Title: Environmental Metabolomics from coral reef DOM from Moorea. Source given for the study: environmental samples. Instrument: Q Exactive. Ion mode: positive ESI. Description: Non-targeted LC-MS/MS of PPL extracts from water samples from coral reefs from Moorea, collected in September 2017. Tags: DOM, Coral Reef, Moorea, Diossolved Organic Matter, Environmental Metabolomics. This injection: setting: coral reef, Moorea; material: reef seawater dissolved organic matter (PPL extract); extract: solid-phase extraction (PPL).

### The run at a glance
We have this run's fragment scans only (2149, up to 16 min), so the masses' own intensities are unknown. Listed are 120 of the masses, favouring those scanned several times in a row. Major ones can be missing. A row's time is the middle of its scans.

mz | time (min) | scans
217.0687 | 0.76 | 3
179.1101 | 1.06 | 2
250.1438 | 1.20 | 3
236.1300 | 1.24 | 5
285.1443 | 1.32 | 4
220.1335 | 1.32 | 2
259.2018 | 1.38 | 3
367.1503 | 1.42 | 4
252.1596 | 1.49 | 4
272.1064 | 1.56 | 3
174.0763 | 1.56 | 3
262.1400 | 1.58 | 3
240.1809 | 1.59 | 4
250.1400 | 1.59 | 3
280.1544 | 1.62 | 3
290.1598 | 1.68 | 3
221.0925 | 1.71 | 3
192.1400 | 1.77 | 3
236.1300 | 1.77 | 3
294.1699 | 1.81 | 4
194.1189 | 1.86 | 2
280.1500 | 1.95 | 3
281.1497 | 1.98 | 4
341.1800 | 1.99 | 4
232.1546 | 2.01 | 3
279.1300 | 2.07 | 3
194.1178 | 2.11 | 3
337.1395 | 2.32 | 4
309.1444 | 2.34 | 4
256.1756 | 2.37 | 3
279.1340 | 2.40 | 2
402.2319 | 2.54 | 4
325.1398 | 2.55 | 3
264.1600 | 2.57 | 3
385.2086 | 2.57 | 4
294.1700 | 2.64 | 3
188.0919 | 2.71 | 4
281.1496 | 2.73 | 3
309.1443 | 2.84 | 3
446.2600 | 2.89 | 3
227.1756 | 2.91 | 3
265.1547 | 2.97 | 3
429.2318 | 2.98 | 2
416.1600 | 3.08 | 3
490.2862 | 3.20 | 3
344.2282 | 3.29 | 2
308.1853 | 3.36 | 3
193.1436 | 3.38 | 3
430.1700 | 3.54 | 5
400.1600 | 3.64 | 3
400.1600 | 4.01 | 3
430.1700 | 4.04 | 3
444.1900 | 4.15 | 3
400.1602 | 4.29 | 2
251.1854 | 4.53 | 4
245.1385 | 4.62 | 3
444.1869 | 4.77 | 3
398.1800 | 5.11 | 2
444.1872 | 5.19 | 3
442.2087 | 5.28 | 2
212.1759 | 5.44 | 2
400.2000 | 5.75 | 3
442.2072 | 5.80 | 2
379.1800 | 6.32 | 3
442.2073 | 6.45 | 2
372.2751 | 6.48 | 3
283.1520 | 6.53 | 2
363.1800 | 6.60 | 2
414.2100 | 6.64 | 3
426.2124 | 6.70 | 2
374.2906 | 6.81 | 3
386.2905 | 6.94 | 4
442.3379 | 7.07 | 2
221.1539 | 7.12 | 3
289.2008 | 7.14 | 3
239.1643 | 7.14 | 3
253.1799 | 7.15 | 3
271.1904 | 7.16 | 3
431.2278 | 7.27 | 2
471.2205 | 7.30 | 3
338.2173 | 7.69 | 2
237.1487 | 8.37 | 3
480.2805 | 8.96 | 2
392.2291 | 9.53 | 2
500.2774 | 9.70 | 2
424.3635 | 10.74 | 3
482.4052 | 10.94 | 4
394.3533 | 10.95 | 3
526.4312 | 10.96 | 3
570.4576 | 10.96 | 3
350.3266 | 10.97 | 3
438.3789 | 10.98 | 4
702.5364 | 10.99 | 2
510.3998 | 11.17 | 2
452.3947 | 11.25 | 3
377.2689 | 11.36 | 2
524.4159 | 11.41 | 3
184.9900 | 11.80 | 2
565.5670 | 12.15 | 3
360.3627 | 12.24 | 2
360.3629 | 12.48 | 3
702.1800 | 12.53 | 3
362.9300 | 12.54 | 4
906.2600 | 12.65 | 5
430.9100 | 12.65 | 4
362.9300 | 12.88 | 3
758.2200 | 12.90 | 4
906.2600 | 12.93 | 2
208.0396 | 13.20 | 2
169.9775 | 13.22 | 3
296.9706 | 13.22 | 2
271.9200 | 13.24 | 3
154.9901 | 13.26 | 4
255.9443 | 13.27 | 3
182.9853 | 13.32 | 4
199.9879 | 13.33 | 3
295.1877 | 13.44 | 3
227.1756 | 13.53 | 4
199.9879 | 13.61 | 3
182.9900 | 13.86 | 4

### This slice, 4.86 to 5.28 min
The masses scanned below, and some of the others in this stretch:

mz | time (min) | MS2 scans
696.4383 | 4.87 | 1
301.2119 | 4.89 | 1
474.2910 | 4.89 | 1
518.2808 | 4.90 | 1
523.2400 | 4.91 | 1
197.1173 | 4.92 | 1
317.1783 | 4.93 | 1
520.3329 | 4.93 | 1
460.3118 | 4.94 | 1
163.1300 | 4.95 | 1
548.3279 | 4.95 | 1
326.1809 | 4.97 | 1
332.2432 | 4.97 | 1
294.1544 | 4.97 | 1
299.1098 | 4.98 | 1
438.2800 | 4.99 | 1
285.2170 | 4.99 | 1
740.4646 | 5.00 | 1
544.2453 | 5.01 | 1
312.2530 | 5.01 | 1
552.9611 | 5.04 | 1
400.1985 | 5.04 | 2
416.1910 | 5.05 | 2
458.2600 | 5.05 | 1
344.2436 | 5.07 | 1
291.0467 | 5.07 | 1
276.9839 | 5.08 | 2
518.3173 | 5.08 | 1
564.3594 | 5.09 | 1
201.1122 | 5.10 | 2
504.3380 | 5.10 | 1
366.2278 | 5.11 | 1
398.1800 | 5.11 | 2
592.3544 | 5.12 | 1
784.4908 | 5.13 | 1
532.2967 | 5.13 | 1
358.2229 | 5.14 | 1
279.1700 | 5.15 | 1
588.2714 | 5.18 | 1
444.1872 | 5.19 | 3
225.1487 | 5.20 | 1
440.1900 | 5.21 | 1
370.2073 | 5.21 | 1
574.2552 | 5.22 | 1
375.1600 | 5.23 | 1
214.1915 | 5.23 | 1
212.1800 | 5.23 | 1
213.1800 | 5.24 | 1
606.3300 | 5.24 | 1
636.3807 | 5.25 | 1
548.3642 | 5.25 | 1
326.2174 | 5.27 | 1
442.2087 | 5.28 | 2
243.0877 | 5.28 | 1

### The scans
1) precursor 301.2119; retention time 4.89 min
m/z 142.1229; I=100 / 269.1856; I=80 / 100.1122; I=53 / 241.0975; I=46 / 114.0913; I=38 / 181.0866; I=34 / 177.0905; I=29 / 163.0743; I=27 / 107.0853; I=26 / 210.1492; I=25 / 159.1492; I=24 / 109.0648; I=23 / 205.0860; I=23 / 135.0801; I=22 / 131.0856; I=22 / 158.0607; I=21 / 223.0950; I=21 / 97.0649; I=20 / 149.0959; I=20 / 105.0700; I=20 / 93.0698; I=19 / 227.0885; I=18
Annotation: Likely formula C15H28N2O4 ([M+H]+, ion C15H29N2O4+). Estimated probability 0.87.
Peak formulas, by exact mass:
269.1856 C14H25N2O3+ (CH4O lost)
210.1492 C12H20NO2+ (C3H9NO2 lost)
159.1492 C8H19N2O+
158.0607 C10H8NO+
149.0959 C10H13O+
142.1229 C8H16NO+
135.0801 C9H11O+
131.0856 C10H11+
114.0913 C6H12NO+
109.0648 C7H9O+
107.0853 C8H11+
105.0700 C8H9+
100.1122 C6H14N+
97.0649 C6H9O+
93.0698 C7H9+

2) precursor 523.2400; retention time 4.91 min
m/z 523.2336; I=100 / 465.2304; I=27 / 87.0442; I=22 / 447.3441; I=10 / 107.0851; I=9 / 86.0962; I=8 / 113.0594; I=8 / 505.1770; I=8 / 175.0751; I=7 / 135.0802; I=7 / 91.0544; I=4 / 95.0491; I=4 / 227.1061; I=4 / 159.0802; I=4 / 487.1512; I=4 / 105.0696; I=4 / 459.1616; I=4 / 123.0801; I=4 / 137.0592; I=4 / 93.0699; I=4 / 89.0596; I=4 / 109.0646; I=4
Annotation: Small ions: 159.0802 C11H11O+, 135.0802 C9H11O+, 123.0801 C8H11O+, 113.0594 C6H9O2+, 109.0646 C7H9O+, 105.0696 C8H9+, 95.0491 C6H7O+, 93.0699 C7H9+, 91.0544 C7H7+, 89.0596 C4H9O2+, 87.0442 C4H7O2+, 86.0962 C5H12N+. Possible markers: 91.0544 (benzyl or tropylium), 86.0962 (leucine or isoleucine immonium). No confident formula. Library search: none.

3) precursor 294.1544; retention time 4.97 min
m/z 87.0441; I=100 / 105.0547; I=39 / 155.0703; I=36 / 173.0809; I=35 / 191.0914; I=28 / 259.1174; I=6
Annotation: Tentatively 3R-[3R-(3R-Hydroxybutyryloxy)-butyryloxy)buteric acid, CC(O)CC(=O)OC(C)CC(=O)OC(C)CC(=O)O (C12H20O7, [M+NH4]+). Estimated probability 0.70. Likely class: Carboxylic acids and derivatives.
Peak formulas, by exact mass:
259.1174 C12H19O6+ (H2O + NH3 lost)
191.0914 C8H15O5+
173.0809 C8H13O4+
155.0703 C8H11O3+
105.0547 C4H9O3+
87.0441 C4H7O2+
Structure candidates for C12H20O7 [M+NH4]+, most likely first:
3R-[3R-(3R-Hydroxybutyryloxy)-butyryloxy)buteric acid, CC(O)CC(=O)OC(C)CC(=O)OC(C)CC(=O)O: 70%
other: 30%

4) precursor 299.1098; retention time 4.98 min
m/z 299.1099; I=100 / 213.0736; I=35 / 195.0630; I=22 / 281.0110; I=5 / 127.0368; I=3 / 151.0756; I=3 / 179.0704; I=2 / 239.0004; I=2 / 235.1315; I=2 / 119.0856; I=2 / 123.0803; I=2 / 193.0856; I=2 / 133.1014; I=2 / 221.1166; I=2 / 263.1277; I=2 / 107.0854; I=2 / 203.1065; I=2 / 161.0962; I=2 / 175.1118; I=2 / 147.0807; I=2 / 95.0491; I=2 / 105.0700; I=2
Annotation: Comes out with scan 3, and the two masses fit one molecule, C12H20O7, as [M+NH4]+ there and [M+Na]+ here. Tentatively 3R-[3R-(3R-Hydroxybutyryloxy)-butyryloxy)buteric acid, CC(O)CC(=O)OC(C)CC(=O)OC(C)CC(=O)O or a related isomer (C12H20O7, [M+Na]+). Estimated probability 0.51.
Peak formulas, by exact mass:
299.1099 C12H20NaO7+ precursor
213.0736 C8H14NaO5+ (C4H6O2 lost)
195.0630 C8H12NaO4+
193.0856 C11H13O3+
179.0704 C10H11O3+
161.0962 C11H13O+
151.0756 C9H11O2+
147.0807 C10H11O+
133.1014 C10H13+
127.0368 C4H8NaO3+
123.0803 C8H11O+
119.0856 C9H11+
107.0854 C8H11+
105.0700 C8H9+
95.0491 C6H7O+
Structure candidates for C12H20O7 [M+Na]+, most likely first:
3R-[3R-(3R-Hydroxybutyryloxy)-butyryloxy)buteric acid, CC(O)CC(=O)OC(C)CC(=O)OC(C)CC(=O)O: 22%
other: 78%

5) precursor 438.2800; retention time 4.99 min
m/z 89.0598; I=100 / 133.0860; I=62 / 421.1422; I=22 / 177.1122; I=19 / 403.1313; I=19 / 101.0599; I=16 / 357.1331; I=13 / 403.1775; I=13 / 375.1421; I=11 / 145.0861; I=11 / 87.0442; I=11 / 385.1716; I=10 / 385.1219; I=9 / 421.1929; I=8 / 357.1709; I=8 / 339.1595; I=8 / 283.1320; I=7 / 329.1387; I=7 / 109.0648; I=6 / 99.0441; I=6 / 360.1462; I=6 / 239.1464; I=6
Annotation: Small ions: 145.0861 C7H13O3+, 133.0860 C6H13O3+, 109.0648 C7H9O+, 101.0599 C5H9O2+, 99.0441 C5H7O2+, 89.0598 C4H9O2+, 87.0442 C4H7O2+. Possible markers: 133.0860 (polyethylene glycol unit), 89.0598 (polyethylene glycol unit). No confident formula. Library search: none.

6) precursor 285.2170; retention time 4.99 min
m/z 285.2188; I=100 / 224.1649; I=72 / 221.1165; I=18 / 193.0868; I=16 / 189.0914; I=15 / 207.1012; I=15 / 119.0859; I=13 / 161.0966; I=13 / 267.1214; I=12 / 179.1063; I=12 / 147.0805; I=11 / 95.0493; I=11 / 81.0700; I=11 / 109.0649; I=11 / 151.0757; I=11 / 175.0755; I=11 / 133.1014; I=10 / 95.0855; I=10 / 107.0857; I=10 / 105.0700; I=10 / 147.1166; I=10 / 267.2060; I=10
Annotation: Neutral losses: H2O to 267.2060. Formula candidates: C15H29N2O3+ 0.67. Top candidate: [M+H]+ of C15H28N2O3. If C15H29N2O3+: assigned product ions: 267.2060 C15H27N2O2+, 224.1649 C13H22NO2+, 151.0757 C9H11O2+, 147.1166 C11H15+, 147.0805 C10H11O+, 133.1014 C10H13+, 119.0859 C9H11+, 109.0649 C7H9O+, 107.0857 C8H11+, 105.0700 C8H9+, 95.0855 C7H11+, 95.0493 C6H7O+, 81.0700 C6H9+. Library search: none.

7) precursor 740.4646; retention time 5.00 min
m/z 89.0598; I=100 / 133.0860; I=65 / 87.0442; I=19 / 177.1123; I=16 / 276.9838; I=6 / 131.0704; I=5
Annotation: [M+NH4]+ of C32H66O17, probably HO-PEG16-OH, OCCOCCOCCOCCOCCOCCOCCOCCOCCOCCOCCOCCOCCOCCOCCOCCO. Estimated probability 0.83. Likely class: Organooxygen compounds.
Peak formulas, by exact mass:
276.9838 C8H5O11+
177.1123 C8H17O4+ from *CCOCCOCCOCCO
133.0860 C6H13O3+ from *CCOCCOCCO
131.0704 C6H11O3+
89.0598 C4H9O2+ from *CCOCCO
87.0442 C4H7O2+
Structure candidates for C32H66O17 [M+NH4]+, most likely first:
HO-PEG16-OH, OCCOCCOCCOCCOCCOCCOCCOCCOCCOCCOCCOCCOCCOCCOCCOCCO: 83%
other: 17%

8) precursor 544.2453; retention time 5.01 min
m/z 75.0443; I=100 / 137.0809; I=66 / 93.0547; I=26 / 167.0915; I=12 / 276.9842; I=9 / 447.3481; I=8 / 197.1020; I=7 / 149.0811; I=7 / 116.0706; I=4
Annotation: Small ions: 167.0915 C6H15O5+, 149.0811 C6H13O4+, 137.0809 C5H13O4+, 93.0547 C3H9O3+, 75.0443 C3H7O2+. No confident formula. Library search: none.

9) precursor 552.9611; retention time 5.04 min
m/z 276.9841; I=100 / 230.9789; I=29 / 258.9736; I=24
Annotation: Reads as inorganic or metal-containing ion. Estimated probability 0.80.

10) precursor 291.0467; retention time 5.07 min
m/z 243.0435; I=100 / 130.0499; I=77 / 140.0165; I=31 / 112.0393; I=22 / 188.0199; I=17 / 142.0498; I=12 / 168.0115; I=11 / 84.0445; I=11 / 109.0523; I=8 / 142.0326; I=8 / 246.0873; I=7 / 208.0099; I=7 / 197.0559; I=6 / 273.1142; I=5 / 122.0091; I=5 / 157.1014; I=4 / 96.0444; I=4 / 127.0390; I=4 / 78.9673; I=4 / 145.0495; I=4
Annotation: Likely formula C10H14N2O4S2 ([M+H]+, ion C10H15N2O4S2+). Estimated probability 0.72. Likely class: Carboxylic acids and derivatives.
Peak formulas, by exact mass:
243.0435 C9H11N2O4S+ (CH4S lost)
208.0099 C6H10NO3S2+ (C4H5NO lost)
197.0559 C8H9N2O4+ (C2H6S2 lost)
188.0199 C7H10NOS2+
168.0115 C7H6NO2S+
145.0495 C6H9O4+
142.0498 C6H8NO3+
142.0326 C6H8NOS+
140.0165 C6H6NOS+
130.0499 C5H8NO3+
127.0390 C6H7O3+
122.0091 C3H8NS2+
112.0393 C5H6NO2+
96.0444 C5H6NO+
84.0445 C4H6NO+
78.9673 CH3S2+

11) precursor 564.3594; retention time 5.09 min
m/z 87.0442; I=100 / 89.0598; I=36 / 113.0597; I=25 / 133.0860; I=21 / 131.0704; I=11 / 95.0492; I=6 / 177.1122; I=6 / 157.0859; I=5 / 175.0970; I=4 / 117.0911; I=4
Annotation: [M+NH4]+ of C24H50O13, probably dodecaethylene glycol, OCCOCCOCCOCCOCCOCCOCCOCCOCCOCCOCCOCCO. Estimated probability 0.86. Likely class: Organooxygen compounds.
Peak formulas, by exact mass:
177.1122 C8H17O4+ from *CCOCCOCCOCCO
175.0970 C8H15O4+
157.0859 C8H13O3+
133.0860 C6H13O3+ from *CCOCCOCCO
131.0704 C6H11O3+
117.0911 C6H13O2+
113.0597 C6H9O2+
95.0492 C6H7O+
89.0598 C4H9O2+ from *CCOCCO
87.0442 C4H7O2+
Structure candidates for C24H50O13 [M+NH4]+, most likely first:
dodecaethylene glycol, OCCOCCOCCOCCOCCOCCOCCOCCOCCOCCOCCOCCO: 86%
other: 14%

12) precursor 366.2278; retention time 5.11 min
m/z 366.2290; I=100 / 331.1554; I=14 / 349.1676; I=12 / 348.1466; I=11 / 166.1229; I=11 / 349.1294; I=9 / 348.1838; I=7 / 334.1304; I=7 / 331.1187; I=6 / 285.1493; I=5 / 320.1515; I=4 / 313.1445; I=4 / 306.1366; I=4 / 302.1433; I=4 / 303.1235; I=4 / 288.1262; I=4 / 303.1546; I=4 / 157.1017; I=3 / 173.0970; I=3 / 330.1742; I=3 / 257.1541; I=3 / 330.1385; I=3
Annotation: Ion formula probably C20H32NO5+. This ion alone may not settle the call.

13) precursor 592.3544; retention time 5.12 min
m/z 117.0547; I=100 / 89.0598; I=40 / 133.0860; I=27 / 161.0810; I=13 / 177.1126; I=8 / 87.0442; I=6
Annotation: [M+NH4]+ of C25H50O14, probably COC(=O)COCCOCCOCCOCCOCCOCCOCCOCCOCCOCCOCCO. Estimated probability 0.74.
Peak formulas, by exact mass:
177.1126 C8H17O4+ from *CCOCCOCCOCCO
161.0810 C7H13O4+
133.0860 C6H13O3+ from *CCOCCOCCO
117.0547 C5H9O3+
89.0598 C4H9O2+ from *CCOCCO
87.0442 C4H7O2+
Structure candidates for C25H50O14 [M+NH4]+, most likely first:
COC(=O)COCCOCCOCCOCCOCCOCCOCCOCCOCCOCCOCCO: 74%
other: 26%

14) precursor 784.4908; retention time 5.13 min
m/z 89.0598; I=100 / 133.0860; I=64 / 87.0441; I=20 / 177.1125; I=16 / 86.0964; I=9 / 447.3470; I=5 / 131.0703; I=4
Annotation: [M+NH4]+ of C34H70O18, probably HO-PEG17-OH, OCCOCCOCCOCCOCCOCCOCCOCCOCCOCCOCCOCCOCCOCCOCCOCCOCCO. Estimated probability 0.87. Likely class: Organooxygen compounds.
Peak formulas, by exact mass:
177.1125 C8H17O4+ from *CCOCCOCCOCCO
133.0860 C6H13O3+ from *CCOCCOCCO
131.0703 C6H11O3+
89.0598 C4H9O2+ from *CCOCCO
87.0441 C4H7O2+
Structure candidates for C34H70O18 [M+NH4]+, most likely first:
HO-PEG17-OH, OCCOCCOCCOCCOCCOCCOCCOCCOCCOCCOCCOCCOCCOCCOCCOCCOCCO: 87%
other: 13%

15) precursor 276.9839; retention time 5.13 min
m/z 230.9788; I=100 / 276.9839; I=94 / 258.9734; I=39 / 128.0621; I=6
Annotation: Reads as inorganic or metal-containing ion. Estimated probability 0.80.

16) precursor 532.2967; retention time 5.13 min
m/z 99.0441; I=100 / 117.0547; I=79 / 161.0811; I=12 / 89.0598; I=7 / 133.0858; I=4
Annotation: Tentatively O=C(O)CCOCCOCCOCCOCCOCCOCCOCCOCCOCCC(=O)O or a related isomer (C22H42O13, [M+NH4]+). Estimated probability 0.51.
Peak formulas, by exact mass:
161.0811 C7H13O4+
133.0858 C6H13O3+
117.0547 C5H9O3+
99.0441 C5H7O2+
89.0598 C4H9O2+
Structure candidates for C22H42O13 [M+NH4]+, most likely first:
O=C(O)CCOCCOCCOCCOCCOCCOCCOCCOCCOCCC(=O)O: 38%
O=C(CCOCCC(=O)OCCOCCOCCOCCO)OCCOCCOCCOCCO (in silico): 5%
other: 57%

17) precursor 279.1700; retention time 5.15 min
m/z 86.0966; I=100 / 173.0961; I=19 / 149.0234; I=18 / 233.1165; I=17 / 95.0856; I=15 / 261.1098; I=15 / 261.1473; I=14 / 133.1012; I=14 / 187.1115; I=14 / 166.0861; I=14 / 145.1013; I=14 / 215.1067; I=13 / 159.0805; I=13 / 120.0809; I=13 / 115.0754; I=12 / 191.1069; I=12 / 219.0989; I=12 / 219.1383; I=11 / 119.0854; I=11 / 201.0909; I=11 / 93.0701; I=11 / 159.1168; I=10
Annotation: Likely formula C15H22N2O3 ([M+H]+, ion C15H23N2O3+). Estimated probability 0.83. Likely class: Carboxylic acids and derivatives. This scan alone may not settle the call.
Peak formulas, by exact mass:
233.1165 C14H17O3+ (CH6N2 lost)
219.1383 C14H19O2+ (CH4N2O lost)
215.1067 C14H15O2+
201.0909 C13H13O2+
191.1069 C12H15O2+ (C3H8N2O lost)
187.1115 C13H15O+ (C2H8N2O2 lost)
173.0961 C12H13O+
166.0861 C9H12NO2+
159.1168 C12H15+
159.0805 C11H11O+
149.0234 C8H5O3+
145.1013 C11H13+
133.1012 C10H13+
120.0809 C8H10N+
119.0854 C9H11+
115.0754 C6H11O2+
95.0856 C7H11+
93.0701 C7H9+
86.0966 C5H12N+
Structure candidates for C15H22N2O3 [M+H]+, most likely first:
H-Leu-Phe-OH, CC(C)CC(N)C(=O)NC(Cc1ccccc1)C(=O)O: 22%
H-Ile-Phe, CCC(C)C(N)C(=O)NC(Cc1ccccc1)C(=O)O: 6%
other: 72%

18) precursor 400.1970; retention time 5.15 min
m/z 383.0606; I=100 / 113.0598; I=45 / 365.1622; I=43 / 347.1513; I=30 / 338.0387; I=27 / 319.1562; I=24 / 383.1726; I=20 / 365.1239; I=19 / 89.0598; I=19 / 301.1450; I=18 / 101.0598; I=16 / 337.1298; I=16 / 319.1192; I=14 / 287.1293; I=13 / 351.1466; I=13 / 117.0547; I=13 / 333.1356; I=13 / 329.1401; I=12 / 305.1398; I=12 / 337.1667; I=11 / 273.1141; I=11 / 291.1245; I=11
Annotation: The ion is C19H30NO8+. This scan alone may not settle the call.

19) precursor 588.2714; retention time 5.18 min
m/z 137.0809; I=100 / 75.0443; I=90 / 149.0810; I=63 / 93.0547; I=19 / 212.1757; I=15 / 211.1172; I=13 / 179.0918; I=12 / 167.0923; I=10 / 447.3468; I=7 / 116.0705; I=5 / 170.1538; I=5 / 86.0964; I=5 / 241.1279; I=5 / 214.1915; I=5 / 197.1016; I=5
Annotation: Small ions: 170.1538 C10H20NO+, 149.0810 C6H13O4+, 137.0809 C5H13O4+, 116.0705 C5H10NO2+, 93.0547 C3H9O3+, 86.0964 C5H12N+, 75.0443 C3H7O2+. No confident formula. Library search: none.

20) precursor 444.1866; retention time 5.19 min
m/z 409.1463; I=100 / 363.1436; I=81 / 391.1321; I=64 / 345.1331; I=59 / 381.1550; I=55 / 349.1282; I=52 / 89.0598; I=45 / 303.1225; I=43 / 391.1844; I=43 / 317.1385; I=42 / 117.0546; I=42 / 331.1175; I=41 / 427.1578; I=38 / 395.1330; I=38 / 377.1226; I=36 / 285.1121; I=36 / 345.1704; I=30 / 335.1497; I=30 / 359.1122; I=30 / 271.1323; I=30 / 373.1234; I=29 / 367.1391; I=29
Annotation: The ion is C20H30NO10+. Estimated probability 1.00.
Peak formulas, by exact mass:
395.1330 C19H23O9+
391.1844 C17H29NO9+•
381.1550 C19H25O8+ (CH5NO2 lost)
377.1226 C19H21O8+
367.1391 C18H23O8+ (C2H7NO2 lost)
363.1436 C19H23O7+
359.1122 C19H19O7+
349.1282 C18H21O7+
345.1331 C19H21O6+
335.1497 C18H23O6+
331.1175 C18H19O6+
317.1385 C18H21O5+
303.1225 C17H19O5+
285.1121 C17H17O4+
271.1323 C17H19O3+
117.0546 C5H9O3+
89.0598 C4H9O2+

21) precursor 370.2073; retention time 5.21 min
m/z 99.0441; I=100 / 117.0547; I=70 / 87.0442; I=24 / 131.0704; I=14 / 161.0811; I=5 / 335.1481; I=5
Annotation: Tentatively COC(=O)CCOCCOCCOCCOCCOCCC(=O)O or a related isomer (C15H28O9, [M+NH4]+). Estimated probability 0.51.
Peak formulas, by exact mass:
161.0811 C7H13O4+
131.0704 C6H11O3+
117.0547 C5H9O3+
99.0441 C5H7O2+
87.0442 C4H7O2+
Structure candidates for C15H28O9 [M+NH4]+, most likely first:
COC(=O)CCOCCOCCOCCOCCOCCC(=O)O: 36%
COC(=O)CCOCCOCCOCCOCCOCC(=O)OC: 16%
other: 48%

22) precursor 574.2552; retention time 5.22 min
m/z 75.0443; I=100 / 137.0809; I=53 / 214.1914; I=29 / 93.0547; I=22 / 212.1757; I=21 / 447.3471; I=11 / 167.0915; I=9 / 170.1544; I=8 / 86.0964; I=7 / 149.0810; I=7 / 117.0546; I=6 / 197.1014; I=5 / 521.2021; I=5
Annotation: Small ions: 170.1544 C10H20NO+, 167.0915 C6H15O5+, 149.0810 C6H13O4+, 137.0809 C5H13O4+, 117.0546 C5H9O3+, 93.0547 C3H9O3+, 86.0964 C5H12N+, 75.0443 C3H7O2+. Formula candidates: C32H36N3O7+ 0.31. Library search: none.

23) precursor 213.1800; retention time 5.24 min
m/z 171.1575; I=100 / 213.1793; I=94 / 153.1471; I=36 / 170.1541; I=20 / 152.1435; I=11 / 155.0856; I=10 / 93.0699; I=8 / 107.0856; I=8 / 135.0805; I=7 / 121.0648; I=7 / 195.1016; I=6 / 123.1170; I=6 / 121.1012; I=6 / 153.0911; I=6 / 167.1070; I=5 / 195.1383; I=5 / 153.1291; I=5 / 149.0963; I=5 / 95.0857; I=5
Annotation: Ion formula probably C11H22N3O+. The selected precursor is its M+1 isotope peak.

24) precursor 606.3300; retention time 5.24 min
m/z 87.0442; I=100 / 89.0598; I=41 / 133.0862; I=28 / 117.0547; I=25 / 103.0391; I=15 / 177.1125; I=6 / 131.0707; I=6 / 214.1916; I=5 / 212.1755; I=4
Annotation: Small ions: 133.0862 C6H13O3+, 131.0707 C6H11O3+, 117.0547 C5H9O3+, 103.0391 C4H7O3+, 89.0598 C4H9O2+, 87.0442 C4H7O2+. Possible markers: 133.0862 (polyethylene glycol unit), 89.0598 (polyethylene glycol unit). No confident formula. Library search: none.

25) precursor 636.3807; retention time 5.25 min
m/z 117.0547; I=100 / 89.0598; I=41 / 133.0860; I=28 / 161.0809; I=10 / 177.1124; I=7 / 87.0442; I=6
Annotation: [M+NH4]+ of C27H54O15, probably COC(=O)COCCOCCOCCOCCOCCOCCOCCOCCOCCOCCOCCOCCO. Estimated probability 0.74. Likely class: Carboxylic acids and derivatives.
Peak formulas, by exact mass:
177.1124 C8H17O4+ from *CCOCCOCCOCCO
161.0809 C7H13O4+
133.0860 C6H13O3+ from *CCOCCOCCO
117.0547 C5H9O3+
89.0598 C4H9O2+ from *CCOCCO
87.0442 C4H7O2+
Structure candidates for C27H54O15 [M+NH4]+, most likely first:
COC(=O)COCCOCCOCCOCCOCCOCCOCCOCCOCCOCCOCCOCCO: 74%
O=C(O)CCOCCOCCOCCOCCOCCOCCOCCOCCOCCOCCOCCOCCO: 6%
other: 20%

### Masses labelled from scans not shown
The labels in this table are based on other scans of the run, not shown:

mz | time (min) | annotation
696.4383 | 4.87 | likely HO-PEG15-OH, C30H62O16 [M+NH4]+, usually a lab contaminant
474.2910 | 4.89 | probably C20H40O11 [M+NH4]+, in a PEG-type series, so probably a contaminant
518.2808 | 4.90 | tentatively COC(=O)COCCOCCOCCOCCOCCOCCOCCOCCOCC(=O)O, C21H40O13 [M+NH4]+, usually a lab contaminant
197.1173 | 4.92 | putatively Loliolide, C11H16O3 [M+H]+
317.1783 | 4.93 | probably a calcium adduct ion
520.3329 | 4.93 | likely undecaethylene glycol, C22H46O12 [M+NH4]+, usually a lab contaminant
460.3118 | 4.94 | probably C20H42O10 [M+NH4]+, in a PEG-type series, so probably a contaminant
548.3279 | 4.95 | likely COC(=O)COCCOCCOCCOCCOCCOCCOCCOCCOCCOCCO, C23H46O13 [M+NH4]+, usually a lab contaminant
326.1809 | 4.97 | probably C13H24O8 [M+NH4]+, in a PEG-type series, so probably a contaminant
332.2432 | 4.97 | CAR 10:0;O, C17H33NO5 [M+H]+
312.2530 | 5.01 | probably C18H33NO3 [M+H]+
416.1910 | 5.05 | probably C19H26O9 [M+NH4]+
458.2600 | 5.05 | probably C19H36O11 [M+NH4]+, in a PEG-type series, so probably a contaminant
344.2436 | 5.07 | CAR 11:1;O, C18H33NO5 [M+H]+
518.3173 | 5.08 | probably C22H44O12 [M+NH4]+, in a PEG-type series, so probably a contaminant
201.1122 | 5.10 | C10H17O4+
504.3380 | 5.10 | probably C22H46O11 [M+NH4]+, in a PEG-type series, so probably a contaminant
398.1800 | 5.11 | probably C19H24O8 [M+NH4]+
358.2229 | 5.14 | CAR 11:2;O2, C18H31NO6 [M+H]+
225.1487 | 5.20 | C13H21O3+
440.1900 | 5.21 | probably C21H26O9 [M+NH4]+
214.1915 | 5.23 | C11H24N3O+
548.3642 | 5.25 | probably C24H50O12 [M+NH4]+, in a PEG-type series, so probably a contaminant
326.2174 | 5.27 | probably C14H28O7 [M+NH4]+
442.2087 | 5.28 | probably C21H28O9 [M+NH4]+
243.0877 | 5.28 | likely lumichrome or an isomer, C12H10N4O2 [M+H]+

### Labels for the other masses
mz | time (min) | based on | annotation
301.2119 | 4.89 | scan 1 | probably C15H28N2O4 [M+H]+
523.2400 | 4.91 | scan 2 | no label
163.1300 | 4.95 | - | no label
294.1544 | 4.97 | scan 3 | tentatively 3R-[3R-(3R-Hydroxybutyryloxy)-butyryloxy)buteric acid, C12H20O7 [M+NH4]+
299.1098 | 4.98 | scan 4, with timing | probably [M+Na]+ of the molecule that gives 294.1544 (C12H20O7)
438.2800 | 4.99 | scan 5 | no label
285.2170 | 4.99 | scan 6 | no label
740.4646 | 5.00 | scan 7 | likely HO-PEG16-OH, C32H66O17 [M+NH4]+, usually a lab contaminant
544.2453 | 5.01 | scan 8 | no label
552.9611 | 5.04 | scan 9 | probably an inorganic or metal-containing ion
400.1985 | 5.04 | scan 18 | probably C19H30NO8+
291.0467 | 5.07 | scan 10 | probably C10H14N2O4S2 [M+H]+
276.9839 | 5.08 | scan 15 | probably an inorganic or metal-containing ion
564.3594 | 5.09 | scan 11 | likely dodecaethylene glycol, C24H50O13 [M+NH4]+, usually a lab contaminant
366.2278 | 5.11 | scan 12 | tentatively C20H32NO5+
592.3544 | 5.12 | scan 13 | likely COC(=O)COCCOCCOCCOCCOCCOCCOCCOCCOCCOCCOCCO, C25H50O14 [M+NH4]+, usually a lab contaminant
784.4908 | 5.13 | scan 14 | likely HO-PEG17-OH, C34H70O18 [M+NH4]+, usually a lab contaminant
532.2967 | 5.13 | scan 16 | tentatively O=C(O)CCOCCOCCOCCOCCOCCOCCOCCOCCOCCC(=O)O or an isomer, C22H42O13 [M+NH4]+, usually a lab contaminant
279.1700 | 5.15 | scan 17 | probably C15H22N2O3 [M+H]+
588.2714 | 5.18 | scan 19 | no label
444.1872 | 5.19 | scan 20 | C20H30NO10+
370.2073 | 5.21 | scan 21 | tentatively COC(=O)CCOCCOCCOCCOCCOCCC(=O)O or an isomer, C15H28O9 [M+NH4]+, usually a lab contaminant
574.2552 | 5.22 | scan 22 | no label
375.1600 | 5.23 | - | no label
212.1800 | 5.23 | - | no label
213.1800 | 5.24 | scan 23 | perhaps an isotope peak of C11H22N3O+
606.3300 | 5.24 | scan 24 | no label
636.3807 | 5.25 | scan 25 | likely COC(=O)COCCOCCOCCOCCOCCOCCOCCOCCOCCOCCOCCOCCO, C27H54O15 [M+NH4]+, usually a lab contaminant

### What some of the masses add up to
- At 4.97 min, 2 masses probably come from one molecule, tentatively 3R-[3R-(3R-Hydroxybutyryloxy)-butyryloxy)buteric acid (C12H20O7): 294.1544 [M+NH4]+ and 299.1098 [M+Na]+.